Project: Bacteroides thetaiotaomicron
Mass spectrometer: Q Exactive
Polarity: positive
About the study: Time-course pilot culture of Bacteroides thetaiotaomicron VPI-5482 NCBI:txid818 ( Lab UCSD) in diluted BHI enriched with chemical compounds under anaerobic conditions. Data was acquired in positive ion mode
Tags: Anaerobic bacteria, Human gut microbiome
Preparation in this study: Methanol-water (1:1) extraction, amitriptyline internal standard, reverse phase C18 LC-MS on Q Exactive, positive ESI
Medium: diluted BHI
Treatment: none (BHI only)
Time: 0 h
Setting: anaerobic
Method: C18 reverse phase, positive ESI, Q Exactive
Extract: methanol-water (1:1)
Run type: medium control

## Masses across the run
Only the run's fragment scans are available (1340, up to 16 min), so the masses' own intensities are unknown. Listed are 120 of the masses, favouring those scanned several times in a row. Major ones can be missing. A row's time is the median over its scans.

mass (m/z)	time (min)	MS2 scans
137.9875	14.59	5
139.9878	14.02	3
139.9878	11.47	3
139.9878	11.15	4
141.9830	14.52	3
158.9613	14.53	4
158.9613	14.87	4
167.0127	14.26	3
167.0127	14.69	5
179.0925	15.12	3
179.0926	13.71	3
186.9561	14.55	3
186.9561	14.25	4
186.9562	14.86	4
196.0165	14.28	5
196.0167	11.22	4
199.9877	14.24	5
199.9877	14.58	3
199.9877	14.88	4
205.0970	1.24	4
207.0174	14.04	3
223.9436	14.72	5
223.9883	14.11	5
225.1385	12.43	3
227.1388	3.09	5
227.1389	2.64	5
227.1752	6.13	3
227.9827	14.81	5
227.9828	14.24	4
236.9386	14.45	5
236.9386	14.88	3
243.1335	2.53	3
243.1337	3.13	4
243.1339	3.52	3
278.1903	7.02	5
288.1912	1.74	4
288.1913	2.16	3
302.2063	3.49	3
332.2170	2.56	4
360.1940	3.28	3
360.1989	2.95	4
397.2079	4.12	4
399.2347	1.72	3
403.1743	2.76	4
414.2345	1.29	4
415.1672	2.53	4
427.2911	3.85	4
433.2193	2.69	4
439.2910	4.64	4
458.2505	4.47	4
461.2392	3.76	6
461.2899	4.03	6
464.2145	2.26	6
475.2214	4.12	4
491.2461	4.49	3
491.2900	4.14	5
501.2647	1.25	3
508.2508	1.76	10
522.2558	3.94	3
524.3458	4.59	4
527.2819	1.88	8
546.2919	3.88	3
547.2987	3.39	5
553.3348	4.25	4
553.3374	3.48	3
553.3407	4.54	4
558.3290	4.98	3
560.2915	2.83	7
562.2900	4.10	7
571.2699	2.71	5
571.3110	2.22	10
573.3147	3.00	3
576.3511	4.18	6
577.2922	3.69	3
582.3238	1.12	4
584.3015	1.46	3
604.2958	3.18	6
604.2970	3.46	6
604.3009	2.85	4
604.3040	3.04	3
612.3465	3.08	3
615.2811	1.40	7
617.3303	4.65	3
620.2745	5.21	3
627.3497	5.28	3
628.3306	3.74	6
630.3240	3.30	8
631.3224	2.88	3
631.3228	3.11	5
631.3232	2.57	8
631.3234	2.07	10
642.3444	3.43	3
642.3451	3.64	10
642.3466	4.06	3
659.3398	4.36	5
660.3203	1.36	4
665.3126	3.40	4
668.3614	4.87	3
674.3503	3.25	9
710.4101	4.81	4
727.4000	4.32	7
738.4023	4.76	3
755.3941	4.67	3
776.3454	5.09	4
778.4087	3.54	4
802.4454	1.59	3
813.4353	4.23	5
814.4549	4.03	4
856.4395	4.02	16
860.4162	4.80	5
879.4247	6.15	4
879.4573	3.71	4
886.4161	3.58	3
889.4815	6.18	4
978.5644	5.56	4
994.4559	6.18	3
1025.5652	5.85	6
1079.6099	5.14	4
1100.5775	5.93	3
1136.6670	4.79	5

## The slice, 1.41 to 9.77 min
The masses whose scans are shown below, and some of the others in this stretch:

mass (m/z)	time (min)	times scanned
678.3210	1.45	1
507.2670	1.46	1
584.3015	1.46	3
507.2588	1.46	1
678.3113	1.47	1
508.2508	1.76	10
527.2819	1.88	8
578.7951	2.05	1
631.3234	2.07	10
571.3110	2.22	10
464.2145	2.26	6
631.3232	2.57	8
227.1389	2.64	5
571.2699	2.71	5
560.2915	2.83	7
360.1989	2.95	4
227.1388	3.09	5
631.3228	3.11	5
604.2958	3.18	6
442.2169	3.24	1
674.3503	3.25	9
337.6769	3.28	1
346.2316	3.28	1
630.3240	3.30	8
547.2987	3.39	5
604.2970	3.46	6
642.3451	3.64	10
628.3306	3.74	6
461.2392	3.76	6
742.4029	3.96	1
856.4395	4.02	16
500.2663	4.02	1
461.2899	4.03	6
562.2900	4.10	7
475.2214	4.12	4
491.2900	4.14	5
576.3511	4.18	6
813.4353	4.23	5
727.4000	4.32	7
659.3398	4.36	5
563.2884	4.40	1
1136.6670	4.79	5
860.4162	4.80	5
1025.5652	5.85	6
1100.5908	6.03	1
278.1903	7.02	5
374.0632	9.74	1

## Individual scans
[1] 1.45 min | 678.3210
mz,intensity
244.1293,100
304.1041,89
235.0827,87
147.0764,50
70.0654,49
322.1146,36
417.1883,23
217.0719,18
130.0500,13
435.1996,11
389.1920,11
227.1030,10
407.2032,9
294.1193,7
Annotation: Tentative composition C29H44N9O10+. Confidence 0.85. Likely class: Polypeptides.
Fragment ions:
  70.0654 = C4H8N+
  130.0500 = C5H8NO3+
  147.0764 = C5H11N2O3+
  217.0719 = C10H9N4O2+
  235.0827 = C10H11N4O3+
  244.1293 = C10H18N3O4+
  304.1041 = C13H14N5O4+
  322.1146 = C13H16N5O5+
  435.1996 = C19H27N6O6+

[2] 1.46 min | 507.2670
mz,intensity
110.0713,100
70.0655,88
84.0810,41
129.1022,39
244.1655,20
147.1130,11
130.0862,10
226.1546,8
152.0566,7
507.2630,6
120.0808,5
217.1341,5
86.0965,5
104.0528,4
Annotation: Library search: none. No formula scored well. By mass alone: 147.1130 C6H15N2O2+, 130.0862 C6H12NO2+, 129.1022 C6H13N2O+, 110.0713 C5H8N3+, 84.0810 C5H10N+, 70.0655 C4H8N+.

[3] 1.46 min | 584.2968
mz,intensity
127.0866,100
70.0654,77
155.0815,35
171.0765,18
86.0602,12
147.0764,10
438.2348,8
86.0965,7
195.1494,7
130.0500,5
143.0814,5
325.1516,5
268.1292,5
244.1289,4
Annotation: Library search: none. Ranked ion formulas (unconfirmed): C31H42N3O8+, score 0.33. By mass alone: 171.0765 C7H11N2O3+, 155.0815 C7H11N2O2+, 147.0764 C5H11N2O3+, 130.0500 C5H8NO3+, 127.0866 C6H11N2O+, 86.0965 C5H12N+, 86.0602 C4H8NO+, 70.0654 C4H8N+.

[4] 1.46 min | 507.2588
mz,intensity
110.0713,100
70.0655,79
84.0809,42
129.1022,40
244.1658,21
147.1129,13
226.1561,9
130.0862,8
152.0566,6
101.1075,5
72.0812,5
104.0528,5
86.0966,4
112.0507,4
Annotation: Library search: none. No formula scored well. By mass alone: 147.1129 C6H15N2O2+, 130.0862 C6H12NO2+, 129.1022 C6H13N2O+, 110.0713 C5H8N3+, 101.1075 C5H13N2+, 84.0809 C5H10N+, 70.0655 C4H8N+.

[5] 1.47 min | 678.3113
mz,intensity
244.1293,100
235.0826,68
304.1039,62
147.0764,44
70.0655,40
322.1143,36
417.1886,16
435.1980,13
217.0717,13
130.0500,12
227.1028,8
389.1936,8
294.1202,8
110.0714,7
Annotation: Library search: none. No formula scored well. By mass alone: 147.0764 C5H11N2O3+, 130.0500 C5H8NO3+, 110.0714 C5H8N3+, 70.0655 C4H8N+.

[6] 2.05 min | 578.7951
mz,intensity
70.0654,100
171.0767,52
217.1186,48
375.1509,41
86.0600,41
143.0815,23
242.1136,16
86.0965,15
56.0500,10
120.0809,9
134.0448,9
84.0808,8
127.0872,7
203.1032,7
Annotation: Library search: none. No formula scored well. By mass alone: 171.0767 C7H11N2O3+, 143.0815 C6H11N2O2+, 127.0872 C6H11N2O+, 120.0809 C8H10N+, 86.0965 C5H12N+, 86.0600 C4H8NO+, 84.0808 C5H10N+, 70.0654 C4H8N+, 56.0500 C3H6N+.

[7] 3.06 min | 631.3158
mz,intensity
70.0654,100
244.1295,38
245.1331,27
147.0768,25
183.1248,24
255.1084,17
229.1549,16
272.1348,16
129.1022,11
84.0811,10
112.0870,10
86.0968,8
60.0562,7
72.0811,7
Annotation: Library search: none. No formula scored well. By mass alone: 147.0768 C5H11N2O3+, 129.1022 C6H13N2O+, 112.0870 C5H10N3+, 86.0968 C5H12N+, 84.0811 C5H10N+, 72.0811 C4H10N+, 70.0654 C4H8N+.

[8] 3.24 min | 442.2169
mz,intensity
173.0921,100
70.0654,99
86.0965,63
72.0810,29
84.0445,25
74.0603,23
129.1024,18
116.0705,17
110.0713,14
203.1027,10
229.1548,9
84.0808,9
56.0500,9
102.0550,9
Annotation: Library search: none. No formula scored well. By mass alone: 173.0921 C7H13N2O3+, 129.1024 C6H13N2O+, 116.0705 C5H10NO2+, 110.0713 C5H8N3+, 102.0550 C4H8NO2+, 86.0965 C5H12N+, 84.0808 C5H10N+, 84.0445 C4H6NO+, 74.0603 C3H8NO+, 72.0810 C4H10N+, 70.0654 C4H8N+, 56.0500 C3H6N+.

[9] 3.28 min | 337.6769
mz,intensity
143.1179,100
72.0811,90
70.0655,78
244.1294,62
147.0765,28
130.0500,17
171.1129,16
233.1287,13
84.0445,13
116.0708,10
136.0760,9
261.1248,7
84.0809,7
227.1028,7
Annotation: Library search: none. No formula scored well. By mass alone: 136.0760 C8H10NO+, 130.0500 C5H8NO3+, 116.0708 C5H10NO2+, 84.0809 C5H10N+, 84.0445 C4H6NO+, 72.0811 C4H10N+, 70.0655 C4H8N+.

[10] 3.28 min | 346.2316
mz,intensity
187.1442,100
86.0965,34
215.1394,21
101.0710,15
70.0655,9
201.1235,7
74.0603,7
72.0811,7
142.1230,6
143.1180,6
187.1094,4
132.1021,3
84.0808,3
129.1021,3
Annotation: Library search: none. No formula scored well. By mass alone: 143.1180 C7H15N2O+, 142.1230 C8H16NO+, 101.0710 C4H9N2O+, 86.0965 C5H12N+, 74.0603 C3H8NO+, 72.0811 C4H10N+, 70.0655 C4H8N+.

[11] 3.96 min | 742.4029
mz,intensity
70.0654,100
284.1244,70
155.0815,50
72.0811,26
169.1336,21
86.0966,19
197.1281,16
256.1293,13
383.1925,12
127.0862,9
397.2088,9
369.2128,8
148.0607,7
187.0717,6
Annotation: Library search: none. Ranked ion formulas (unconfirmed): C38H56N5O10+, score 0.08. By mass alone: 169.1336 C9H17N2O+, 155.0815 C7H11N2O2+, 148.0607 C5H10NO4+, 86.0966 C5H12N+, 72.0811 C4H10N+, 70.0654 C4H8N+.

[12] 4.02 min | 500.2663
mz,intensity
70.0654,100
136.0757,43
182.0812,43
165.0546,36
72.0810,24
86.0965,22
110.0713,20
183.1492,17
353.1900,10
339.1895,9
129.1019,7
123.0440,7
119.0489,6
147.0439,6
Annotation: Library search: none. No formula scored well. By mass alone: 136.0757 C8H10NO+, 129.1019 C6H13N2O+, 123.0440 C7H7O2+, 110.0713 C5H8N3+, 86.0965 C5H12N+, 72.0810 C4H10N+, 70.0654 C4H8N+.

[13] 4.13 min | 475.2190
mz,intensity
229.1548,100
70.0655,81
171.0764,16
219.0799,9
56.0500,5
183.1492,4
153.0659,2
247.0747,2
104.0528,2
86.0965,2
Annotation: Tentative composition C23H31N4O7+. This ion alone may not settle the call. Confidence 0.89.
Fragment ions:
  56.0500 = C3H6N+
  70.0655 = C4H8N+
  171.0764 = C7H11N2O3+
  183.1492 = C10H19N2O+
  219.0799 = C16H11O+
  229.1548 = C11H21N2O3+

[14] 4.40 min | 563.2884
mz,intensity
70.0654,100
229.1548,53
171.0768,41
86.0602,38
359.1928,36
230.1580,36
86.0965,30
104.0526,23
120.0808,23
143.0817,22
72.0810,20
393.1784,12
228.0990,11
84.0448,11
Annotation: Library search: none. No formula scored well. By mass alone: 171.0768 C7H11N2O3+, 143.0817 C6H11N2O2+, 120.0808 C8H10N+, 86.0965 C5H12N+, 86.0602 C4H8NO+, 84.0448 C4H6NO+, 72.0810 C4H10N+, 70.0654 C4H8N+.

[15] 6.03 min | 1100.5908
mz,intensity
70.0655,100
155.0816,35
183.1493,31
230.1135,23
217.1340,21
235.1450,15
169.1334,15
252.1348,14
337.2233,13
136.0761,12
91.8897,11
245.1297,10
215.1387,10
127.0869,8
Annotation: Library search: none. No formula scored well. By mass alone: 169.1334 C9H17N2O+, 155.0816 C7H11N2O2+, 136.0761 C8H10NO+, 127.0869 C6H11N2O+, 70.0655 C4H8N+.

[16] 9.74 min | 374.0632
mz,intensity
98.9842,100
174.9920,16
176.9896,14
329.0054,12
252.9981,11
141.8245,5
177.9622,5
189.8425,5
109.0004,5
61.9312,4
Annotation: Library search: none. Ranked ion formulas (unconfirmed): C14H17NO9P+, score 0.88. The first would be C14H16NO9P as [M+H]+. Assuming C14H17NO9P+: assigned ions: 329.0054 C12H10O9P+, 98.9842 H4O4P+. Neutral losses: C2H7N to 329.0054.

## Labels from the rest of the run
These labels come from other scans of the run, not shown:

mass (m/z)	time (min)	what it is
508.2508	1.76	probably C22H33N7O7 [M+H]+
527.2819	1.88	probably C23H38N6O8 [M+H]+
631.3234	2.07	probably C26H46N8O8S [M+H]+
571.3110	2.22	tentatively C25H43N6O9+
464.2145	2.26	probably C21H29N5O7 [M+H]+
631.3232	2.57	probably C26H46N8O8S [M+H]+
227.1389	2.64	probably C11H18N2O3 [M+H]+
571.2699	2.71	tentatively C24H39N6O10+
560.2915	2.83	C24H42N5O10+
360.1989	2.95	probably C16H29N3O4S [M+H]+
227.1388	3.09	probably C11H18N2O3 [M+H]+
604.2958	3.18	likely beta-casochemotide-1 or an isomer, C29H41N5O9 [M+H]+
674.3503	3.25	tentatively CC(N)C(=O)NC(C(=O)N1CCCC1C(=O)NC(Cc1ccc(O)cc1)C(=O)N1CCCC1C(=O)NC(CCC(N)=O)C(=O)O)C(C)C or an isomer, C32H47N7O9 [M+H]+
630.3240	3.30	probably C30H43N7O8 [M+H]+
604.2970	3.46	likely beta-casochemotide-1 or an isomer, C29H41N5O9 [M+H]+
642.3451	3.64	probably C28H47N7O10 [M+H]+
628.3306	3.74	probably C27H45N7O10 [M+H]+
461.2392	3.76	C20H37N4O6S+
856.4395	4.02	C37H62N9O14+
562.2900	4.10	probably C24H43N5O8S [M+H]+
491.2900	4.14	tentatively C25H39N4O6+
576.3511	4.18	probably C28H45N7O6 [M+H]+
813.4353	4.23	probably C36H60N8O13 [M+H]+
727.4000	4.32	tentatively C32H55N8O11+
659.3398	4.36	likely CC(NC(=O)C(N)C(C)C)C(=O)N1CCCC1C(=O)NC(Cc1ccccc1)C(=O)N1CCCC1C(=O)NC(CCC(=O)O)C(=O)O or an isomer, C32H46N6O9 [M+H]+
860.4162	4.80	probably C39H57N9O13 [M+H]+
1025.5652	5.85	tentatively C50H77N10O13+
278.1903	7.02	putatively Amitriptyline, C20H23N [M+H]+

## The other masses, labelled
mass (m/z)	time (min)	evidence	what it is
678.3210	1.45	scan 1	tentatively C29H44N9O10+
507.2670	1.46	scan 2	no label
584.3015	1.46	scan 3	no label
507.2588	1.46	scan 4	no label
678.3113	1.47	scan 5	no label
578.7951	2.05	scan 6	no label
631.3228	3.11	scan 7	no label
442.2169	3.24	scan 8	no label
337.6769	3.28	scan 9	no label
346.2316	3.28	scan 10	no label
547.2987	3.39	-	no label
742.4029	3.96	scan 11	no label
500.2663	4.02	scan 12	no label
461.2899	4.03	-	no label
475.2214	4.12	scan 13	tentatively C23H31N4O7+
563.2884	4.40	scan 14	no label
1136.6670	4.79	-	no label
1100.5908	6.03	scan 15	no label
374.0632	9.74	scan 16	no label